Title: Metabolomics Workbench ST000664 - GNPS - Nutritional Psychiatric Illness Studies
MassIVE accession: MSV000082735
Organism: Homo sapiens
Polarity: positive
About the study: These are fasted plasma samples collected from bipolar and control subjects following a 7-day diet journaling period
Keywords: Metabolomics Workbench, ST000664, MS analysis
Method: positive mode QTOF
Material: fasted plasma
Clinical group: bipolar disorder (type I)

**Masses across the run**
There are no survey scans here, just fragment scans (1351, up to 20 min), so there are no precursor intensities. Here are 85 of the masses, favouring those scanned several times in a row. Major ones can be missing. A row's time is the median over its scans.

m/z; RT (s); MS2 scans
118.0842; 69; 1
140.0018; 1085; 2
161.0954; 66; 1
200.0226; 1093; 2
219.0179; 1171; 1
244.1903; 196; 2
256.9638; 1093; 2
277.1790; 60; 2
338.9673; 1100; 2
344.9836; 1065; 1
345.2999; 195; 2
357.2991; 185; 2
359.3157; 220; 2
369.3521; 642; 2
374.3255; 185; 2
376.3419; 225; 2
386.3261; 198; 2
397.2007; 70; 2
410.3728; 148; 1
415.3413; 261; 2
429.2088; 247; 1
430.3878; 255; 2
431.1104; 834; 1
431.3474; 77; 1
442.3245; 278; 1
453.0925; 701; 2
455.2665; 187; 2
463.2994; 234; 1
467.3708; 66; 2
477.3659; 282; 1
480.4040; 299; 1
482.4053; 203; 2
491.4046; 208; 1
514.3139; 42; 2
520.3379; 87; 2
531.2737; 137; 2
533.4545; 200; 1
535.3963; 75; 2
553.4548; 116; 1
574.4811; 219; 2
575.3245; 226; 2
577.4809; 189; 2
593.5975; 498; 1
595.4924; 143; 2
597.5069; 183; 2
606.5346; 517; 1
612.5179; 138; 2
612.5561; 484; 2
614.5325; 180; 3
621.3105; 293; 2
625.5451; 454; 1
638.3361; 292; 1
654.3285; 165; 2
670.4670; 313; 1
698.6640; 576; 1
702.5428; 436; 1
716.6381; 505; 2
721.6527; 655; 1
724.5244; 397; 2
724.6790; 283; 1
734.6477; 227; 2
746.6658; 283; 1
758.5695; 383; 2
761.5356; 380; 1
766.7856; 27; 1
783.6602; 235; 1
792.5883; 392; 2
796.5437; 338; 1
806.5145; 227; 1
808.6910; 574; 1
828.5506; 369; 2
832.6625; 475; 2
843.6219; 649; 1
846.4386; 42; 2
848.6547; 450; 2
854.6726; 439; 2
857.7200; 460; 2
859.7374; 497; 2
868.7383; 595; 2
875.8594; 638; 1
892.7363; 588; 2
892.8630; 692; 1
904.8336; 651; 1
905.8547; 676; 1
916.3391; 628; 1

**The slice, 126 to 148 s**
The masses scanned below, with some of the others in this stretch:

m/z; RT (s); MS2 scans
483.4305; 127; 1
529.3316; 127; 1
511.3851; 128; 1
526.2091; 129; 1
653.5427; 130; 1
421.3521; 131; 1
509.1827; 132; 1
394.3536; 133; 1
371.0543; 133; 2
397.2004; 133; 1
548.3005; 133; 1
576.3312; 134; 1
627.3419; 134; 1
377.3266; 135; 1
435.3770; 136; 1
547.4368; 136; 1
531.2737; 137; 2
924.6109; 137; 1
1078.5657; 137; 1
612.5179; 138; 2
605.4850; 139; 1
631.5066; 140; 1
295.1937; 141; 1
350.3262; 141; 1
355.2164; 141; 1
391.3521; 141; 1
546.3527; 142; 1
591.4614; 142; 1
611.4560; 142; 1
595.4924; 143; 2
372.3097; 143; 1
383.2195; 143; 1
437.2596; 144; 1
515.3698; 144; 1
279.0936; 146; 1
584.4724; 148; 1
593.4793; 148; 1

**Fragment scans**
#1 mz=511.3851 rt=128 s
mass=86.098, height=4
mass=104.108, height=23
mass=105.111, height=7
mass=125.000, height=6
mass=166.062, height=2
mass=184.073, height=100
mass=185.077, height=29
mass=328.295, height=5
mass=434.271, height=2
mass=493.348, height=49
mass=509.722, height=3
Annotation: Ion C25H56N2O6P+, likely [M+NH4]+ of C25H52NO6P; structure open. Confidence 0.75.
Annotated peaks:
m/z 86.098 C5H12N+
m/z 104.108 C5H14NO+
m/z 125.000 C2H6O4P+
m/z 184.073 C5H15NO4P+

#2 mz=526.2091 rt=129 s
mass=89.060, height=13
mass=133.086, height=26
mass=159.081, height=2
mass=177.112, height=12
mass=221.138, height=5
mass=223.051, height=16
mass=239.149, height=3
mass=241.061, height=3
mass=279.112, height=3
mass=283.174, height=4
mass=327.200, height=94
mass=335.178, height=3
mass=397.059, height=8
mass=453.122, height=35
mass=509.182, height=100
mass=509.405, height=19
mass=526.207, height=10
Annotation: Neutral losses: NH3 to 509.182. Small ions: 89.060 C4H9O2+. Candidate ion formulas, none certain: C25H36NO9S+, score 0.34. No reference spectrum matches.

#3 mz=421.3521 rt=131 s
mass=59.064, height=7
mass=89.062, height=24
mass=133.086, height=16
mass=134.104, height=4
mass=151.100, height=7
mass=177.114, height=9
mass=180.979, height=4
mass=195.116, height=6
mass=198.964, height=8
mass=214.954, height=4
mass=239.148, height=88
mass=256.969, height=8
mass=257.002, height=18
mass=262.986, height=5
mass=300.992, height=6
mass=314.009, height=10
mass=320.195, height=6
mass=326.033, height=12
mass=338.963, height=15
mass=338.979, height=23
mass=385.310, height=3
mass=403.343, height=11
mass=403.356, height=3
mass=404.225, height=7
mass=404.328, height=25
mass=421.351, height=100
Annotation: Best ion formula, uncertain: C23H49O6+. A better scan would help confirm this.

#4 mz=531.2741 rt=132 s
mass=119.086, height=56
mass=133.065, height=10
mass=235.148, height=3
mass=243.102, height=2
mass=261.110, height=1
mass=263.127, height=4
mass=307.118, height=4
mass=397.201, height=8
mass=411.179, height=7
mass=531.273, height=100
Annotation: Best ion formula, uncertain: C33H39O6+. This ion alone may not settle the call. Confidence 0.87.
Annotated peaks:
m/z 119.086 C9H11+
m/z 133.065 C9H9O+
m/z 235.148 C18H19+
m/z 263.127 C15H19O4+
m/z 307.118 C16H19O6+
m/z 397.201 C24H29O5+ (C9H10O lost)
m/z 411.179 C24H27O6+ (C9H12 lost)
m/z 531.273 C33H39O6+ precursor

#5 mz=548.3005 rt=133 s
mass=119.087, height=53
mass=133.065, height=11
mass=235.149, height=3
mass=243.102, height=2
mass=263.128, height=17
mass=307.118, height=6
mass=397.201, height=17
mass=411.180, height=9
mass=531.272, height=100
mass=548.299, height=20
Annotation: Ion C33H42NO6+, likely [M+NH4]+ of C33H38O6; structure open. Confidence 0.90.
Annotated peaks:
m/z 119.087 C9H11+
m/z 133.065 C9H9O+
m/z 263.128 C15H19O4+
m/z 307.118 C16H19O6+
m/z 397.201 C24H29O5+ (C9H13NO lost)
m/z 411.180 C24H27O6+ (C9H15N lost)
m/z 531.272 C33H39O6+ (NH3 lost)
m/z 548.299 C33H42NO6+ precursor

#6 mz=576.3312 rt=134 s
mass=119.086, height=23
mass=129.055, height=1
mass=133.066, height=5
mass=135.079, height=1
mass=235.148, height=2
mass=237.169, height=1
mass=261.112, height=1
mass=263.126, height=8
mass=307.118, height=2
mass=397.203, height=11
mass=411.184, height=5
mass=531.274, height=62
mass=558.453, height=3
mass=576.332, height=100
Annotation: Neutral losses: C2H7N to 531.274. Small ions: 119.086 C9H11+. No confident formula. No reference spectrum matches.

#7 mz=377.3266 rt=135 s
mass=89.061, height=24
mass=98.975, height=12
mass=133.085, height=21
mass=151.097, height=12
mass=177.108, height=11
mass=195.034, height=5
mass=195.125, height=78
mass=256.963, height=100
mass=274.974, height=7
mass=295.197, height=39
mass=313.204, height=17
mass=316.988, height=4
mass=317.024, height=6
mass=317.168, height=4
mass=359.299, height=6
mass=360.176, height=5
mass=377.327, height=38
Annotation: Best ion formula, uncertain: C21H45O5+. Much of the strong signal is not assigned to this ion.

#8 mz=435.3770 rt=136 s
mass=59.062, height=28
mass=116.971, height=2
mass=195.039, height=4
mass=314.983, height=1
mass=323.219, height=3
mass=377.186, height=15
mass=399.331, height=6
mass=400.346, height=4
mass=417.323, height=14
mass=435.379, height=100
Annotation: Best ion formula, uncertain: C23H51N2O5+. This ion alone may not settle the call.

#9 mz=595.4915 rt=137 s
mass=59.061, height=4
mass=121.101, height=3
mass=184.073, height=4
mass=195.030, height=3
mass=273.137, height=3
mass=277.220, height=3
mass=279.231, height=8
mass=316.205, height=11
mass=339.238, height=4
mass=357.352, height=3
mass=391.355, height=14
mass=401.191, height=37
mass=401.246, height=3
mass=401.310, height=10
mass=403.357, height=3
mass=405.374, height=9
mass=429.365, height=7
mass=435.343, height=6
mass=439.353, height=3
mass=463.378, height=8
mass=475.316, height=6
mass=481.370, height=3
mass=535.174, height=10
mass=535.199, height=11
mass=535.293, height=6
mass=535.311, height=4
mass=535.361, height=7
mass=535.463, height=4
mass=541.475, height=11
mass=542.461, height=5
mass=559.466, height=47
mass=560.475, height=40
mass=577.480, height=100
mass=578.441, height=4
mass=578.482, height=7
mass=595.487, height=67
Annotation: Best ion formula, uncertain: C36H67O6+. A better scan would help confirm this.

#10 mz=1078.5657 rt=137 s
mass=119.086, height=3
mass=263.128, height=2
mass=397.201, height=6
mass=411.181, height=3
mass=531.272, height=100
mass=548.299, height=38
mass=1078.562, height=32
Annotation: Comes out with scan 5, and together they fit one molecule, C33H38O6, as [M+NH4]+ there and [2M+NH4]+ here. That would make the ion C66H80NO12+.

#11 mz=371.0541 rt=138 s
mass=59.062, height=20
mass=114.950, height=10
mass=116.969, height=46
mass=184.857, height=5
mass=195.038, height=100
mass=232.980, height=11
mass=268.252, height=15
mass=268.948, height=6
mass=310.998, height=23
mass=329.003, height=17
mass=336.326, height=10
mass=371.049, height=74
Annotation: Reads as metal adduct ion. A better scan would help confirm this. Confidence 0.75.

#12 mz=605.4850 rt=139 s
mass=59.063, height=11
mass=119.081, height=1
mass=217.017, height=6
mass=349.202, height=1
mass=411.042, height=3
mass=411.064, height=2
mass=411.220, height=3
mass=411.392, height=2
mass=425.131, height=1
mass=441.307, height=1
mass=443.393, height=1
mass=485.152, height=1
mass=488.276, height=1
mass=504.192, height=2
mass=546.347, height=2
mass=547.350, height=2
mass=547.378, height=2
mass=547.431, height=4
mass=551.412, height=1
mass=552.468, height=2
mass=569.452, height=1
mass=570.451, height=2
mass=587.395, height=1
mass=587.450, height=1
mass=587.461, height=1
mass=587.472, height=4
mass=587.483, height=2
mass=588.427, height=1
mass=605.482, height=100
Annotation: Neutral losses: H2O + NH3 to 570.451. Small ions: 119.081 C4H11N2O2+. No confident formula. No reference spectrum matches.

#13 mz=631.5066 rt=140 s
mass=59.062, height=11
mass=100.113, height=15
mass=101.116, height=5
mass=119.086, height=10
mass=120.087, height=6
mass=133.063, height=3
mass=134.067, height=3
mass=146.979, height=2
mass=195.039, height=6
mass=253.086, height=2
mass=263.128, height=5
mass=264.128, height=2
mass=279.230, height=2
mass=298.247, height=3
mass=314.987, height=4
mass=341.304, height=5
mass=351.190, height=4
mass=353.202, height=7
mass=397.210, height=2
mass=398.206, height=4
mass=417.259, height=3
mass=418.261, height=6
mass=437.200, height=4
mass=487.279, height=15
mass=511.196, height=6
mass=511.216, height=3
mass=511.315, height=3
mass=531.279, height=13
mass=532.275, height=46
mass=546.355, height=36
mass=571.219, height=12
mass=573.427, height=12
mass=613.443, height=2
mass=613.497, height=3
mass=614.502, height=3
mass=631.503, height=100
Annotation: Small ions: 119.086 C9H11+, 100.113 C6H14N+. No confident formula. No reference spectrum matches.

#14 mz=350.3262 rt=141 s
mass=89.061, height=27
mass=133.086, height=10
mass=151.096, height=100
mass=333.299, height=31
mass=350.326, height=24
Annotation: Tentatively 2-[2-(2-tridecoxyethoxy)ethoxy]ethanol, CCCCCCCCCCCCCOCCOCCOCCO or a related isomer (C19H40O4, [M+NH4]+). Confidence 0.51. Class: Organooxygen compounds.
Annotated peaks:
m/z 151.096 C6H15O4+ (C13H29N lost)
m/z 333.299 C19H41O4+ (NH3 lost)
m/z 350.326 C19H44NO4+ precursor

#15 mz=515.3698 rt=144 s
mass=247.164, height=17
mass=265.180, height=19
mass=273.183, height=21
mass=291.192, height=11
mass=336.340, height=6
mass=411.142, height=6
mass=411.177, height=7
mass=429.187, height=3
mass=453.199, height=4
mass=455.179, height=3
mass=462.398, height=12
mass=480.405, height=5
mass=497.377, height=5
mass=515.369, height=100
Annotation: Best ion formula, uncertain: C30H52NaO5+. A better scan would help confirm this.

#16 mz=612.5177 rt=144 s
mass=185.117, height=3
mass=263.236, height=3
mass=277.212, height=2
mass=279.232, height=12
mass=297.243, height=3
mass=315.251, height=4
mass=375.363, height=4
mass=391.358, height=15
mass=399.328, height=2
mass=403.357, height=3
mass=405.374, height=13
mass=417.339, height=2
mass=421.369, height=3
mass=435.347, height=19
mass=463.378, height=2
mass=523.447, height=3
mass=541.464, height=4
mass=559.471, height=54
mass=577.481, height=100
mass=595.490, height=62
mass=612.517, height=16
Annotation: Ion C36H70NO6+, likely [M+NH4]+ of C36H66O6; structure open. Confidence 0.86.
Annotated peaks:
m/z 279.232 C18H31O2+
m/z 391.358 C26H47O2+
m/z 405.374 C27H49O2+
m/z 541.464 C36H61O3+
m/z 559.471 C36H63O4+ (2 H2O + NH3 lost)
m/z 577.481 C36H65O5+ (H2O + NH3 lost)
m/z 612.517 C36H70NO6+ precursor

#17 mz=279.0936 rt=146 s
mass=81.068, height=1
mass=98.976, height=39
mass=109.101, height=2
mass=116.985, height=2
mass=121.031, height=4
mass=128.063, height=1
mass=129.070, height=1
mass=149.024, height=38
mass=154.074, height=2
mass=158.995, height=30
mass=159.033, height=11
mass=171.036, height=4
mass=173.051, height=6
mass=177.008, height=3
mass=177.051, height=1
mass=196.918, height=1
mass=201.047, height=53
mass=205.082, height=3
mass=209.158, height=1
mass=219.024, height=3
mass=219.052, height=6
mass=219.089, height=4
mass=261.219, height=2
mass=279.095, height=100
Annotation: Triphenylphosphine oxide, O=P(c1ccccc1)(c1ccccc1)c1ccccc1 or a close isomer (C18H15OP, [M+H]+).

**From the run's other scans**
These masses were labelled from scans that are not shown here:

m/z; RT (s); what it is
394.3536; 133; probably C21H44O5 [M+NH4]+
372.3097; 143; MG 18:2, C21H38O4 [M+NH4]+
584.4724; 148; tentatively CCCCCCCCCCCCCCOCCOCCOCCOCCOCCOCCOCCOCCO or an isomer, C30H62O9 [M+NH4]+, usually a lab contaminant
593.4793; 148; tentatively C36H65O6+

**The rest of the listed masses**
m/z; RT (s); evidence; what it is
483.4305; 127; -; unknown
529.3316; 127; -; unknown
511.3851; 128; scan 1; probably C25H52NO6P [M+NH4]+
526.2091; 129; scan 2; unknown
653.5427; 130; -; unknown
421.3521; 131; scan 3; tentatively C23H49O6+
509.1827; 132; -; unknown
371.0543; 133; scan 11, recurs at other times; probably a metal adduct ion (perhaps background, or a peak's tail)
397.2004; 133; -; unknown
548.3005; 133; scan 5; probably C33H38O6 [M+NH4]+
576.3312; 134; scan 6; unknown
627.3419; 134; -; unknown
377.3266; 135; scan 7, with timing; probably [M+H]+ of the molecule that gives 394.3536 (C21H44O5)
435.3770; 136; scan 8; tentatively C23H51N2O5+
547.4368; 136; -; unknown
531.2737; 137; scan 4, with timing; probably [M+H]+ of the molecule that gives 548.3005 (C33H38O6)
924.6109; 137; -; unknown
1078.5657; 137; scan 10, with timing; probably [2M+NH4]+ of the molecule that gives 548.3005 (C33H38O6)
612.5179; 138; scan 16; probably C36H66O6 [M+NH4]+
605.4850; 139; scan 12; unknown
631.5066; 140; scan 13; unknown
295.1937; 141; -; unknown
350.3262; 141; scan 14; tentatively 2-[2-(2-tridecoxyethoxy)ethoxy]ethanol or an isomer, C19H40O4 [M+NH4]+, usually a lab contaminant
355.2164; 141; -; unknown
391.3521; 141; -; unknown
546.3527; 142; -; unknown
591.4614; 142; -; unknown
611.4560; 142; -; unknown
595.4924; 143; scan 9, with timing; probably [M+H]+ of the molecule that gives 612.5179 (C36H66O6)
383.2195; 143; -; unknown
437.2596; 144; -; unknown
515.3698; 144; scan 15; tentatively C30H52NaO5+
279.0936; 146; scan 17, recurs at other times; likely Triphenylphosphine oxide or an isomer, C18H15OP [M+H]+, usually a lab contaminant (perhaps background, or a peak's tail)

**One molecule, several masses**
- At 133 s, 2 masses probably come from one molecule, C21H44O5: 394.3536 [M+NH4]+ and 377.3266 [M+H]+.
- At 133 s, 3 masses probably come from one molecule, C33H38O6: 548.3005 [M+NH4]+, 531.2737 [M+H]+ and 1078.5657 [2M+NH4]+.
- At 138 s, 2 masses probably come from one molecule, C36H66O6: 612.5179 [M+NH4]+ and 595.4924 [M+H]+.